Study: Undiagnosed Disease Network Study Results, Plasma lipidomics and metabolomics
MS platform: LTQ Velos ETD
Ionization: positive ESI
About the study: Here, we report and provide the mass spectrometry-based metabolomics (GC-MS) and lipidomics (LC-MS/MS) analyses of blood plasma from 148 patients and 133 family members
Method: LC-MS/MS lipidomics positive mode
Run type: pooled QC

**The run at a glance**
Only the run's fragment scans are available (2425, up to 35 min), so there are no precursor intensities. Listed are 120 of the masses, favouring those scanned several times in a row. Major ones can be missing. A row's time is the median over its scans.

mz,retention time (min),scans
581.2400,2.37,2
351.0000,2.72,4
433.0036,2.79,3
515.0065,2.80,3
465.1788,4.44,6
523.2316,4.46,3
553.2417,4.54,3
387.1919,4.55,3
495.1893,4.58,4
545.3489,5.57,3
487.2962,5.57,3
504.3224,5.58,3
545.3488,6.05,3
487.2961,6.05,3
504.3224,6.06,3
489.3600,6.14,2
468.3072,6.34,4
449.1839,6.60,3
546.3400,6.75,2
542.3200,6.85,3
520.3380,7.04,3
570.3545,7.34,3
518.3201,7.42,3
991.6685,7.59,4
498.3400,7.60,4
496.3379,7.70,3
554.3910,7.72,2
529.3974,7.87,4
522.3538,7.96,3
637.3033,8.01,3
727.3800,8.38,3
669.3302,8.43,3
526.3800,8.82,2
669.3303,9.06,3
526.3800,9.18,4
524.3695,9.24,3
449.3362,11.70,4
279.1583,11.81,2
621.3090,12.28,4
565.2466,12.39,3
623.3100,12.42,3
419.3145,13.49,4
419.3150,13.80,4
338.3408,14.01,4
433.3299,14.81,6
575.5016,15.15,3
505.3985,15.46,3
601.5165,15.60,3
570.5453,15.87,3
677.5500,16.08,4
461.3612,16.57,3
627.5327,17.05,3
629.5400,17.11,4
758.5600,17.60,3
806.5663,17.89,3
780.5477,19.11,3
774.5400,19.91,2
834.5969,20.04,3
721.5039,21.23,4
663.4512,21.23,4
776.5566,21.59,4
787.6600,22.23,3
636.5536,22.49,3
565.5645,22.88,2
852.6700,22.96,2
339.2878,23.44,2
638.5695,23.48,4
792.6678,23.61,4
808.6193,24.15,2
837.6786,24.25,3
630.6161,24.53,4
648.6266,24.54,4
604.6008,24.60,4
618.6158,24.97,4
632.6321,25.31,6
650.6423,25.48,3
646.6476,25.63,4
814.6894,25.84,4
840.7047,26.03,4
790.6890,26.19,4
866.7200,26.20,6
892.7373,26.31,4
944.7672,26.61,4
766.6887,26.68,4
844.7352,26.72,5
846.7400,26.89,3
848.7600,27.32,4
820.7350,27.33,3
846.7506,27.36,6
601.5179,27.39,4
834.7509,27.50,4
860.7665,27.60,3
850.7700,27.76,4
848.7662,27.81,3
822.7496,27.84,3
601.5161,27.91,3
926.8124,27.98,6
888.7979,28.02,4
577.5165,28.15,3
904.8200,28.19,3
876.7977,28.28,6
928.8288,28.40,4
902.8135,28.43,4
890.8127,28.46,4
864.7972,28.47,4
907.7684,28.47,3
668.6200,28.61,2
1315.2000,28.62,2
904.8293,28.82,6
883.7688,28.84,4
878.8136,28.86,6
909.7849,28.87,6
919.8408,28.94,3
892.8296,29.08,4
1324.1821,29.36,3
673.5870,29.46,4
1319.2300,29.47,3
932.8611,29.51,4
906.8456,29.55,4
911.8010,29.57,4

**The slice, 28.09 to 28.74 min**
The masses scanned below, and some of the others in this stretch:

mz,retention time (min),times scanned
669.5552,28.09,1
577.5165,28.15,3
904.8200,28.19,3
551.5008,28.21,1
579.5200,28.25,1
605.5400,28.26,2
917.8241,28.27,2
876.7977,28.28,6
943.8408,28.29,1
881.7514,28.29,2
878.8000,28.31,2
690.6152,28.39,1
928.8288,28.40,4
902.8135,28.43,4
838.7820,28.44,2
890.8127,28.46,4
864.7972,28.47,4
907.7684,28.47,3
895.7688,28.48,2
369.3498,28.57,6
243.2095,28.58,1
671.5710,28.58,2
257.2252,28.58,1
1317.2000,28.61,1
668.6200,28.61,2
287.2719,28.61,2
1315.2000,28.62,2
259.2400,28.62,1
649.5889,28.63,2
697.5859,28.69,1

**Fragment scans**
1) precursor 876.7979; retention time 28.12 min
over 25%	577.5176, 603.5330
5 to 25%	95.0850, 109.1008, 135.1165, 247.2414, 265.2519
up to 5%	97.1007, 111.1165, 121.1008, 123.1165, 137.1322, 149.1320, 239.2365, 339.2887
triacylglycerol; TG 52:2; C55H102O6; [M+NH4]+.
Peak formulas, by exact mass: m/z 95.0850 C7H11+; m/z 97.1007 C7H13+; m/z 109.1008 C8H13+; m/z 121.1008 C9H13+; m/z 135.1165 C10H15+; m/z 239.2365 C16H31O+; m/z 247.2414 C18H31+; m/z 265.2519 C18H33O+; m/z 577.5176 C37H69O4+; m/z 603.5330 C39H71O4+

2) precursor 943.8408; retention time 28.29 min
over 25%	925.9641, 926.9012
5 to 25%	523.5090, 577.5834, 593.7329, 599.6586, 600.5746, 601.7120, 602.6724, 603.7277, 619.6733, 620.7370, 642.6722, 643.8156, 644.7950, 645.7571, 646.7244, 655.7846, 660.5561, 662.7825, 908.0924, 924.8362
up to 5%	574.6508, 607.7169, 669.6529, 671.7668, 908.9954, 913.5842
Best ion formula, uncertain: C59H111N2O6+. Another ion of the same compound would help confirm this. Much of the strong signal is not assigned to this ion.

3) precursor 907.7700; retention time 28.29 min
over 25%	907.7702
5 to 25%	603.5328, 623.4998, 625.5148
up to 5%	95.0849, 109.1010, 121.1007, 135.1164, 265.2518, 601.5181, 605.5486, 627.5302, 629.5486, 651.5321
Ion C57H104NaO6+, likely [M+Na]+ of C57H104O6; structure open. Likely class: Glycerolipids.
Peak formulas, by exact mass: m/z 95.0849 C7H11+; m/z 109.1010 C8H13+; m/z 135.1164 C10H15+; m/z 265.2518 C18H33O+; m/z 601.5181 C39H69O4+; m/z 623.4998 C39H68NaO4+; m/z 627.5302 C39H72NaO4+; m/z 907.7702 precursor

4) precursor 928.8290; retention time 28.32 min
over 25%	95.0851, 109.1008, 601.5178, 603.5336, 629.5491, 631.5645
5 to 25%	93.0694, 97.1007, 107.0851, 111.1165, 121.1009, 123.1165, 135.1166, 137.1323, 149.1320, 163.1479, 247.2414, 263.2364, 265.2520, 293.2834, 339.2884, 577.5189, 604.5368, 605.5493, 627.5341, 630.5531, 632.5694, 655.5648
[M+NH4]+ of TG 56:4, C59H106O6 (rule-based lipid annotation). Sum composition; the individual chains are not resolved.
Peak formulas, by exact mass: m/z 93.0694 C7H9+; m/z 95.0851 C7H11+; m/z 97.1007 C7H13+; m/z 107.0851 C8H11+; m/z 109.1008 C8H13+; m/z 111.1165 C8H15+; m/z 121.1009 C9H13+; m/z 123.1165 C9H15+; m/z 135.1166 C10H15+; m/z 137.1323 C10H17+; m/z 149.1320 C11H17+; m/z 163.1479 C12H19+; m/z 247.2414 C18H31+; m/z 263.2364 C18H31O+; m/z 265.2520 C18H33O+; m/z 293.2834 C20H37O+; m/z 339.2884 C21H39O3+; m/z 577.5189 C37H69O4+; m/z 601.5178 C39H69O4+; m/z 603.5336 C39H71O4+; m/z 605.5493 C39H73O4+; m/z 627.5341 C41H71O4+; m/z 629.5491 C41H73O4+; m/z 631.5645 C41H75O4+; m/z 655.5648 C43H75O4+

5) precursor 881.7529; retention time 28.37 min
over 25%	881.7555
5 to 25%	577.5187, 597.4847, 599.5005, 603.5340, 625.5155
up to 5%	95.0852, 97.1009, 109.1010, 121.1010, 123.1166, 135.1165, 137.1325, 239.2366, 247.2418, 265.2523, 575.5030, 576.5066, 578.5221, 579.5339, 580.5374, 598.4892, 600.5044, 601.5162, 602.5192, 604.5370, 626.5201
This mass peaks at the same time as that of scan 1, and together they fit one molecule, C55H102O6, as [M+NH4]+ there and [M+Na]+ here. That would make the ion C55H102NaO6+.
Peak formulas, by exact mass: m/z 95.0852 C7H11+; m/z 97.1009 C7H13+; m/z 109.1010 C8H13+; m/z 121.1010 C9H13+; m/z 123.1166 C9H15+; m/z 135.1165 C10H15+; m/z 137.1325 C10H17+; m/z 239.2366 C16H31O+; m/z 247.2418 C18H31+; m/z 265.2523 C18H33O+; m/z 575.5030 C37H67O4+; m/z 577.5187 C37H69O4+; m/z 579.5339 C37H71O4+; m/z 597.4847 C37H66NaO4+; m/z 603.5340 C39H71O4+; m/z 625.5155 C39H70NaO4+; m/z 881.7555 precursor

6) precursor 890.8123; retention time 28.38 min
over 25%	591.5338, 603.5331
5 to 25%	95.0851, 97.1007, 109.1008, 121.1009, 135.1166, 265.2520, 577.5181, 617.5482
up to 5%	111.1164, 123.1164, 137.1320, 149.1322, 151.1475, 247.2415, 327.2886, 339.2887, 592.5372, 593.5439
Level 3: TG 53:2 | C56H104O6 | [M+NH4]+.
Peak formulas, by exact mass: m/z 95.0851 C7H11+; m/z 97.1007 C7H13+; m/z 109.1008 C8H13+; m/z 121.1009 C9H13+; m/z 123.1164 C9H15+; m/z 135.1166 C10H15+; m/z 247.2415 C18H31+; m/z 265.2520 C18H33O+; m/z 577.5181 C37H69O4+; m/z 591.5338 C38H71O4+; m/z 603.5331 C39H71O4+; m/z 617.5482 C40H73O4+

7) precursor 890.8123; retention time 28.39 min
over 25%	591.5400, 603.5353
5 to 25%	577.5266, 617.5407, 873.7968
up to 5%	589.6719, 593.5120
Best ion formula, uncertain: C56H108NO6+.

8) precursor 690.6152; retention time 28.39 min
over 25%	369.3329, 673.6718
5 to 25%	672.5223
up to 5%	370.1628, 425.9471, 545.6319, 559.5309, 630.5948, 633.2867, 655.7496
Best ion formula, uncertain: C47H80NO2+. This scan alone may not settle the call. Much of the strong signal is not assigned to this ion.

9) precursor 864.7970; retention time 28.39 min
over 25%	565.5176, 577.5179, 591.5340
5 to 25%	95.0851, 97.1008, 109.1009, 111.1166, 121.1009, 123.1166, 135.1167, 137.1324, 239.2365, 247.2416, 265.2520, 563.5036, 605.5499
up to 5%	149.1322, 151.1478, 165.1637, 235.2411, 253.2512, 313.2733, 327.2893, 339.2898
[M+NH4]+ of TG 51:1, C54H102O6 (rule-based lipid annotation).
Peak formulas, by exact mass: m/z 95.0851 C7H11+; m/z 97.1008 C7H13+; m/z 109.1009 C8H13+; m/z 111.1166 C8H15+; m/z 121.1009 C9H13+; m/z 123.1166 C9H15+; m/z 135.1167 C10H15+; m/z 137.1324 C10H17+; m/z 151.1478 C11H19+; m/z 239.2365 C16H31O+; m/z 247.2416 C18H31+; m/z 265.2520 C18H33O+; m/z 563.5036 C36H67O4+; m/z 565.5176 C36H69O4+; m/z 577.5179 C37H69O4+; m/z 591.5340 C38H71O4+; m/z 605.5499 C39H73O4+

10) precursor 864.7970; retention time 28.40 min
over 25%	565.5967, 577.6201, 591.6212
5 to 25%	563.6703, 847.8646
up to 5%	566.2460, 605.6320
Composition C54H106NO6+; not identified further. This scan alone may not settle the call.

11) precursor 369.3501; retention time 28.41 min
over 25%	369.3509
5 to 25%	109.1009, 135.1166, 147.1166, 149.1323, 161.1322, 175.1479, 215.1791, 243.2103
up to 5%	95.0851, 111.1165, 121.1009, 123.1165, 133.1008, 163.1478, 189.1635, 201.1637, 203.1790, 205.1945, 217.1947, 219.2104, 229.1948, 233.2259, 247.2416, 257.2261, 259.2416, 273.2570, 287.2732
Composition C27H45+; not identified further. Likely class: Steroids and steroid derivatives.
Peak formulas, by exact mass: m/z 95.0851 C7H11+; m/z 109.1009 C8H13+; m/z 111.1165 C8H15+; m/z 121.1009 C9H13+; m/z 123.1165 C9H15+; m/z 133.1008 C10H13+; m/z 135.1166 C10H15+; m/z 147.1166 C11H15+; m/z 149.1323 C11H17+; m/z 161.1322 C12H17+; m/z 163.1478 C12H19+; m/z 175.1479 C13H19+; m/z 189.1635 C14H21+; m/z 201.1637 C15H21+; m/z 203.1790 C15H23+; m/z 205.1945 C15H25+; m/z 215.1791 C16H23+; m/z 217.1947 C16H25+; m/z 219.2104 C16H27+; m/z 229.1948 C17H25+; m/z 233.2259 C17H29+; m/z 243.2103 C18H27+; m/z 247.2416 C18H31+; m/z 257.2261 C19H29+; m/z 259.2416 C19H31+; m/z 273.2570 C20H33+ loss of C7H12; m/z 287.2732 C21H35+ loss of C6H10; m/z 369.3509 precursor

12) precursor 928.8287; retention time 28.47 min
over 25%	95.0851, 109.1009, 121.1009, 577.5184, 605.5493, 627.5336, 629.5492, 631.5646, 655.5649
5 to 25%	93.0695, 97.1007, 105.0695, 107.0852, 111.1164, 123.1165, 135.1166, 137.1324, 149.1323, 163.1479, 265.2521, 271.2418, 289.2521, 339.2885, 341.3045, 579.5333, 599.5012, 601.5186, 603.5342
triacylglycerol; TG 56:4; C59H106O6; [M+NH4]+.
Peak formulas, by exact mass: m/z 93.0695 C7H9+; m/z 95.0851 C7H11+; m/z 97.1007 C7H13+; m/z 105.0695 C8H9+; m/z 107.0852 C8H11+; m/z 109.1009 C8H13+; m/z 111.1164 C8H15+; m/z 121.1009 C9H13+; m/z 123.1165 C9H15+; m/z 135.1166 C10H15+; m/z 137.1324 C10H17+; m/z 149.1323 C11H17+; m/z 163.1479 C12H19+; m/z 265.2521 C18H33O+; m/z 271.2418 C20H31+; m/z 289.2521 C20H33O+; m/z 339.2885 C21H39O3+; m/z 341.3045 C21H41O3+; m/z 577.5184 C37H69O4+; m/z 579.5333 C37H71O4+; m/z 599.5012 C39H67O4+; m/z 601.5186 C39H69O4+; m/z 603.5342 C39H71O4+; m/z 605.5493 C39H73O4+; m/z 627.5336 C41H71O4+; m/z 629.5492 C41H73O4+; m/z 631.5646 C41H75O4+; m/z 655.5649 C43H75O4+

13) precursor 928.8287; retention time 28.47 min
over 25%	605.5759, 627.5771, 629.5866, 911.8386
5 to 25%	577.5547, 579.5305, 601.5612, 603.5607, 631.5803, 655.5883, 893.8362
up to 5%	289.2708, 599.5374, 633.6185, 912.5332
Best ion formula, uncertain: C59H110NO6+.

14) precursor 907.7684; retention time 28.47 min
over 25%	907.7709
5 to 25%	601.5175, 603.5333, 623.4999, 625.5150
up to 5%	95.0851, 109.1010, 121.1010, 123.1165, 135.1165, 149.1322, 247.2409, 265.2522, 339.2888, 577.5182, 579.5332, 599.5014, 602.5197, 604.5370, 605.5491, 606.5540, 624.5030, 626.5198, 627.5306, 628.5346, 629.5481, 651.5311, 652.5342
Ion C57H104NaO6+, likely [M+Na]+ of C57H104O6; structure open. Likely class: Glycerolipids.
Peak formulas, by exact mass: m/z 95.0851 C7H11+; m/z 109.1010 C8H13+; m/z 121.1010 C9H13+; m/z 135.1165 C10H15+; m/z 265.2522 C18H33O+; m/z 339.2888 C21H39O3+; m/z 577.5182 C37H69O4+; m/z 623.4999 C39H68NaO4+; m/z 651.5311 C41H72NaO4+; m/z 907.7709 precursor

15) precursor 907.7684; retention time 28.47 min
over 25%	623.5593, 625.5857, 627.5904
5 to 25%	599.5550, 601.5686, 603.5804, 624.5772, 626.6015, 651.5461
Ion C57H104NaO6+, likely [M+Na]+ of C57H104O6; structure open. Likely class: Glycerolipids. This scan alone may not settle the call.
Peak formulas, by exact mass: m/z 625.5857 C41H78NaO2+

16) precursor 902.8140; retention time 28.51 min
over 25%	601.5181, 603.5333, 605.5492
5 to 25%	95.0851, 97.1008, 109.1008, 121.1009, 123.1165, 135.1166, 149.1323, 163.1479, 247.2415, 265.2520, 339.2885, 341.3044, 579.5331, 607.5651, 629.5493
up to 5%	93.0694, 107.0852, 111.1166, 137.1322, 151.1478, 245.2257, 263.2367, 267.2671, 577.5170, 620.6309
This mass peaks at the same time as that of scan 3, and the two masses fit one molecule, C57H104O6, as [M+Na]+ there and [M+NH4]+ here. triacylglycerol; TG 54:3; C57H104O6; [M+NH4]+.
Peak formulas, by exact mass: m/z 93.0694 C7H9+; m/z 95.0851 C7H11+; m/z 97.1008 C7H13+; m/z 107.0852 C8H11+; m/z 109.1008 C8H13+; m/z 111.1166 C8H15+; m/z 121.1009 C9H13+; m/z 123.1165 C9H15+; m/z 135.1166 C10H15+; m/z 137.1322 C10H17+; m/z 149.1323 C11H17+; m/z 163.1479 C12H19+; m/z 247.2415 C18H31+; m/z 263.2367 C18H31O+; m/z 265.2520 C18H33O+; m/z 339.2885 C21H39O3+; m/z 341.3044 C21H41O3+; m/z 577.5170 C37H69O4+; m/z 579.5331 C37H71O4+; m/z 601.5181 C39H69O4+; m/z 603.5333 C39H71O4+; m/z 605.5492 C39H73O4+; m/z 607.5651 C39H75O4+; m/z 629.5493 C41H73O4+

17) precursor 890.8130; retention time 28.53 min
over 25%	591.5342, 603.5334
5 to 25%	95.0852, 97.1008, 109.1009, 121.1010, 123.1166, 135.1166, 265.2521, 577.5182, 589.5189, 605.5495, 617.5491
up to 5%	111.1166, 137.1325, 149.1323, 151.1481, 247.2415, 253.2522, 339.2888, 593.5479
triacylglycerol; TG 53:2; C56H104O6; [M+NH4]+. Only the total of carbons and double bonds is known.
Peak formulas, by exact mass: m/z 95.0852 C7H11+; m/z 97.1008 C7H13+; m/z 109.1009 C8H13+; m/z 121.1010 C9H13+; m/z 123.1166 C9H15+; m/z 135.1166 C10H15+; m/z 247.2415 C18H31+; m/z 265.2521 C18H33O+; m/z 577.5182 C37H69O4+; m/z 589.5189 C38H69O4+; m/z 591.5342 C38H71O4+; m/z 593.5479 C38H73O4+; m/z 603.5334 C39H71O4+; m/z 605.5495 C39H73O4+; m/z 617.5491 C40H73O4+

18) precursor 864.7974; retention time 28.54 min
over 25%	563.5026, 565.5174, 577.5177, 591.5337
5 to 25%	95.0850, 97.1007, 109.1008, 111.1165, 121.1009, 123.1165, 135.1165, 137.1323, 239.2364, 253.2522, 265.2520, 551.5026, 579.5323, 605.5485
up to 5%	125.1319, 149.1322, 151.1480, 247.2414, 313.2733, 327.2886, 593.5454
Lipid: TG 51:1 (C54H102O6, [M+NH4]+).
Peak formulas, by exact mass: m/z 95.0850 C7H11+; m/z 97.1007 C7H13+; m/z 109.1008 C8H13+; m/z 111.1165 C8H15+; m/z 121.1009 C9H13+; m/z 123.1165 C9H15+; m/z 135.1165 C10H15+; m/z 137.1323 C10H17+; m/z 239.2364 C16H31O+; m/z 253.2522 C17H33O+; m/z 265.2520 C18H33O+; m/z 551.5026 C35H67O4+; m/z 563.5026 C36H67O4+; m/z 565.5174 C36H69O4+; m/z 577.5177 C37H69O4+; m/z 579.5323 C37H71O4+; m/z 591.5337 C38H71O4+; m/z 605.5485 C39H73O4+

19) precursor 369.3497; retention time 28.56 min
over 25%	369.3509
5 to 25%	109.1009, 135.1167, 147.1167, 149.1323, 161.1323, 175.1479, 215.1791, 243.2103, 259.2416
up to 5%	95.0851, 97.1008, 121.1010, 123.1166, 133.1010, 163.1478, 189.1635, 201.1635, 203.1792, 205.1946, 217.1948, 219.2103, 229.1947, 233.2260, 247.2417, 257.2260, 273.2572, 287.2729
Composition C27H45+; not identified further. Likely class: Steroids and steroid derivatives.
Peak formulas, by exact mass: m/z 95.0851 C7H11+; m/z 97.1008 C7H13+; m/z 109.1009 C8H13+; m/z 121.1010 C9H13+; m/z 123.1166 C9H15+; m/z 133.1010 C10H13+; m/z 135.1167 C10H15+; m/z 147.1167 C11H15+; m/z 149.1323 C11H17+; m/z 161.1323 C12H17+; m/z 163.1478 C12H19+; m/z 175.1479 C13H19+; m/z 189.1635 C14H21+; m/z 201.1635 C15H21+; m/z 203.1792 C15H23+; m/z 205.1946 C15H25+; m/z 215.1791 C16H23+; m/z 217.1948 C16H25+; m/z 219.2103 C16H27+; m/z 229.1947 C17H25+; m/z 233.2260 C17H29+; m/z 243.2103 C18H27+; m/z 247.2417 C18H31+; m/z 257.2260 C19H29+; m/z 259.2416 C19H31+; m/z 273.2572 C20H33+ loss of C7H12; m/z 287.2729 C21H35+ loss of C6H10; m/z 369.3509 precursor

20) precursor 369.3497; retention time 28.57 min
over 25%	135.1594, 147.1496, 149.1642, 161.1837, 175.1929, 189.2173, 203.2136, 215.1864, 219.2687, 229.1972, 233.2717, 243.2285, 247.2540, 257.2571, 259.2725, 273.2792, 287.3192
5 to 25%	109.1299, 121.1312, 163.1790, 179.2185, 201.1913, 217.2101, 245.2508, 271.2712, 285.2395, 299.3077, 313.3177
Composition C27H45+; not identified further. This scan alone may not settle the call. Much of the strong signal is not assigned to this ion.

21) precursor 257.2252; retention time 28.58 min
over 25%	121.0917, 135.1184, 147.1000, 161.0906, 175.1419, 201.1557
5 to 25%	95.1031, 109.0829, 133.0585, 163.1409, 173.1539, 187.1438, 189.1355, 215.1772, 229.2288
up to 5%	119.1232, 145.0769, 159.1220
Composition C19H29+; not identified further. This scan alone may not settle the call. Much of the strong signal is not assigned to this ion.

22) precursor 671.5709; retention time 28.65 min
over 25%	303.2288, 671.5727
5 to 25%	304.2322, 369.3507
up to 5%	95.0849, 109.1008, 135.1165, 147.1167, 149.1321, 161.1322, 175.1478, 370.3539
A weak lead: CE 18:2, C45H76O2, [M+Na]+.
Peak formulas, by exact mass: m/z 147.1167 C11H15+; m/z 161.1322 C12H17+; m/z 303.2288 C18H32NaO2+; m/z 369.3507 C27H45+; m/z 671.5727 precursor

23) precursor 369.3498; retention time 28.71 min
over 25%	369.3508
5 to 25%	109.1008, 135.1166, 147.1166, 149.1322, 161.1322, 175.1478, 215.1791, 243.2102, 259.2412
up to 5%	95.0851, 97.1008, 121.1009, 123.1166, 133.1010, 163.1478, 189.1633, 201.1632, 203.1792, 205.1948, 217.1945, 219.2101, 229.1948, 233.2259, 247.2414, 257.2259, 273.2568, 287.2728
Composition C27H45+; not identified further. Likely class: Steroids and steroid derivatives.
Peak formulas, by exact mass: m/z 95.0851 C7H11+; m/z 97.1008 C7H13+; m/z 109.1008 C8H13+; m/z 121.1009 C9H13+; m/z 123.1166 C9H15+; m/z 133.1010 C10H13+; m/z 135.1166 C10H15+; m/z 147.1166 C11H15+; m/z 149.1322 C11H17+; m/z 161.1322 C12H17+; m/z 163.1478 C12H19+; m/z 175.1478 C13H19+; m/z 189.1633 C14H21+; m/z 201.1632 C15H21+; m/z 203.1792 C15H23+; m/z 205.1948 C15H25+; m/z 215.1791 C16H23+; m/z 217.1945 C16H25+; m/z 219.2101 C16H27+; m/z 229.1948 C17H25+; m/z 233.2259 C17H29+; m/z 243.2102 C18H27+; m/z 247.2414 C18H31+; m/z 257.2259 C19H29+; m/z 259.2412 C19H31+; m/z 273.2568 C20H33+ loss of C7H12; m/z 287.2728 C21H35+ loss of C6H10; m/z 369.3508 precursor

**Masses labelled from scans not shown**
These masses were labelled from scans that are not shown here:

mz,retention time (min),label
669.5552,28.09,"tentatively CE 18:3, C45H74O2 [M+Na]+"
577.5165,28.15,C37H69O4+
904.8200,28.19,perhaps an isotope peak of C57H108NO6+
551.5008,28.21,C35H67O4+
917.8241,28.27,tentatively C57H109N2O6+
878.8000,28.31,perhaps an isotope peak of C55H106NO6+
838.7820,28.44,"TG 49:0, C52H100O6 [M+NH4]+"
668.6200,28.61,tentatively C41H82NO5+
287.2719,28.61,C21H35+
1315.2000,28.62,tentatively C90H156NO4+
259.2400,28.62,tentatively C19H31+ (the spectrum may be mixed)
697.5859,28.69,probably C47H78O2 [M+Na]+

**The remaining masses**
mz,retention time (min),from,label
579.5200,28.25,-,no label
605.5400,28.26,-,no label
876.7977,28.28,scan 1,"TG 52:2, C55H102O6 [M+NH4]+"
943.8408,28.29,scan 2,tentatively C59H111N2O6+ (the spectrum may be mixed)
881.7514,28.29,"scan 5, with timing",probably [M+Na]+ of the molecule that gives 876.7977 (TG 52:2)
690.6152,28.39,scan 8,tentatively C47H80NO2+ (the spectrum may be mixed)
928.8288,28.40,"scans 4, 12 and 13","TG 56:4, C59H106O6 [M+NH4]+"
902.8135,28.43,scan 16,"TG 54:3, C57H104O6 [M+NH4]+"
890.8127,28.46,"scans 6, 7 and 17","TG 53:2, C56H104O6 [M+NH4]+"
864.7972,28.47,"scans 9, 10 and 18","TG 51:1, C54H102O6 [M+NH4]+"
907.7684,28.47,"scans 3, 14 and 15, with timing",probably [M+Na]+ of the molecule that gives 902.8135 (TG 54:3)
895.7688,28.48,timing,probably [M+Na]+ of the molecule that gives 890.8127 (TG 53:2)
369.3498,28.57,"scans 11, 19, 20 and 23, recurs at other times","C27H45+ (perhaps background, or a peak's tail)"
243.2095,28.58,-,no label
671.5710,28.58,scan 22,"tentatively CE 18:2, C45H76O2 [M+Na]+"
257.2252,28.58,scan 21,probably C19H29+ (the spectrum may be mixed)
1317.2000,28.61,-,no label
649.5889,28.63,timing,probably [M+H]+ of the molecule that gives 671.5710 (tentatively CE 18:2)

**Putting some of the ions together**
- At 28.28 min, 2 masses probably come from one molecule, TG 52:2 (C55H102O6): 876.7977 [M+NH4]+ and 881.7514 [M+Na]+.
- At 28.43 min, 2 masses probably come from one molecule, TG 54:3 (C57H104O6): 902.8135 [M+NH4]+ and 907.7684 [M+Na]+.
- At 28.46 min, 2 masses probably come from one molecule, TG 53:2 (C56H104O6): 890.8127 [M+NH4]+ and 895.7688 [M+Na]+.
- At 28.58 min, 2 masses probably come from one molecule, tentatively CE 18:2 (C45H76O2): 671.5710 [M+Na]+ and 649.5889 [M+H]+.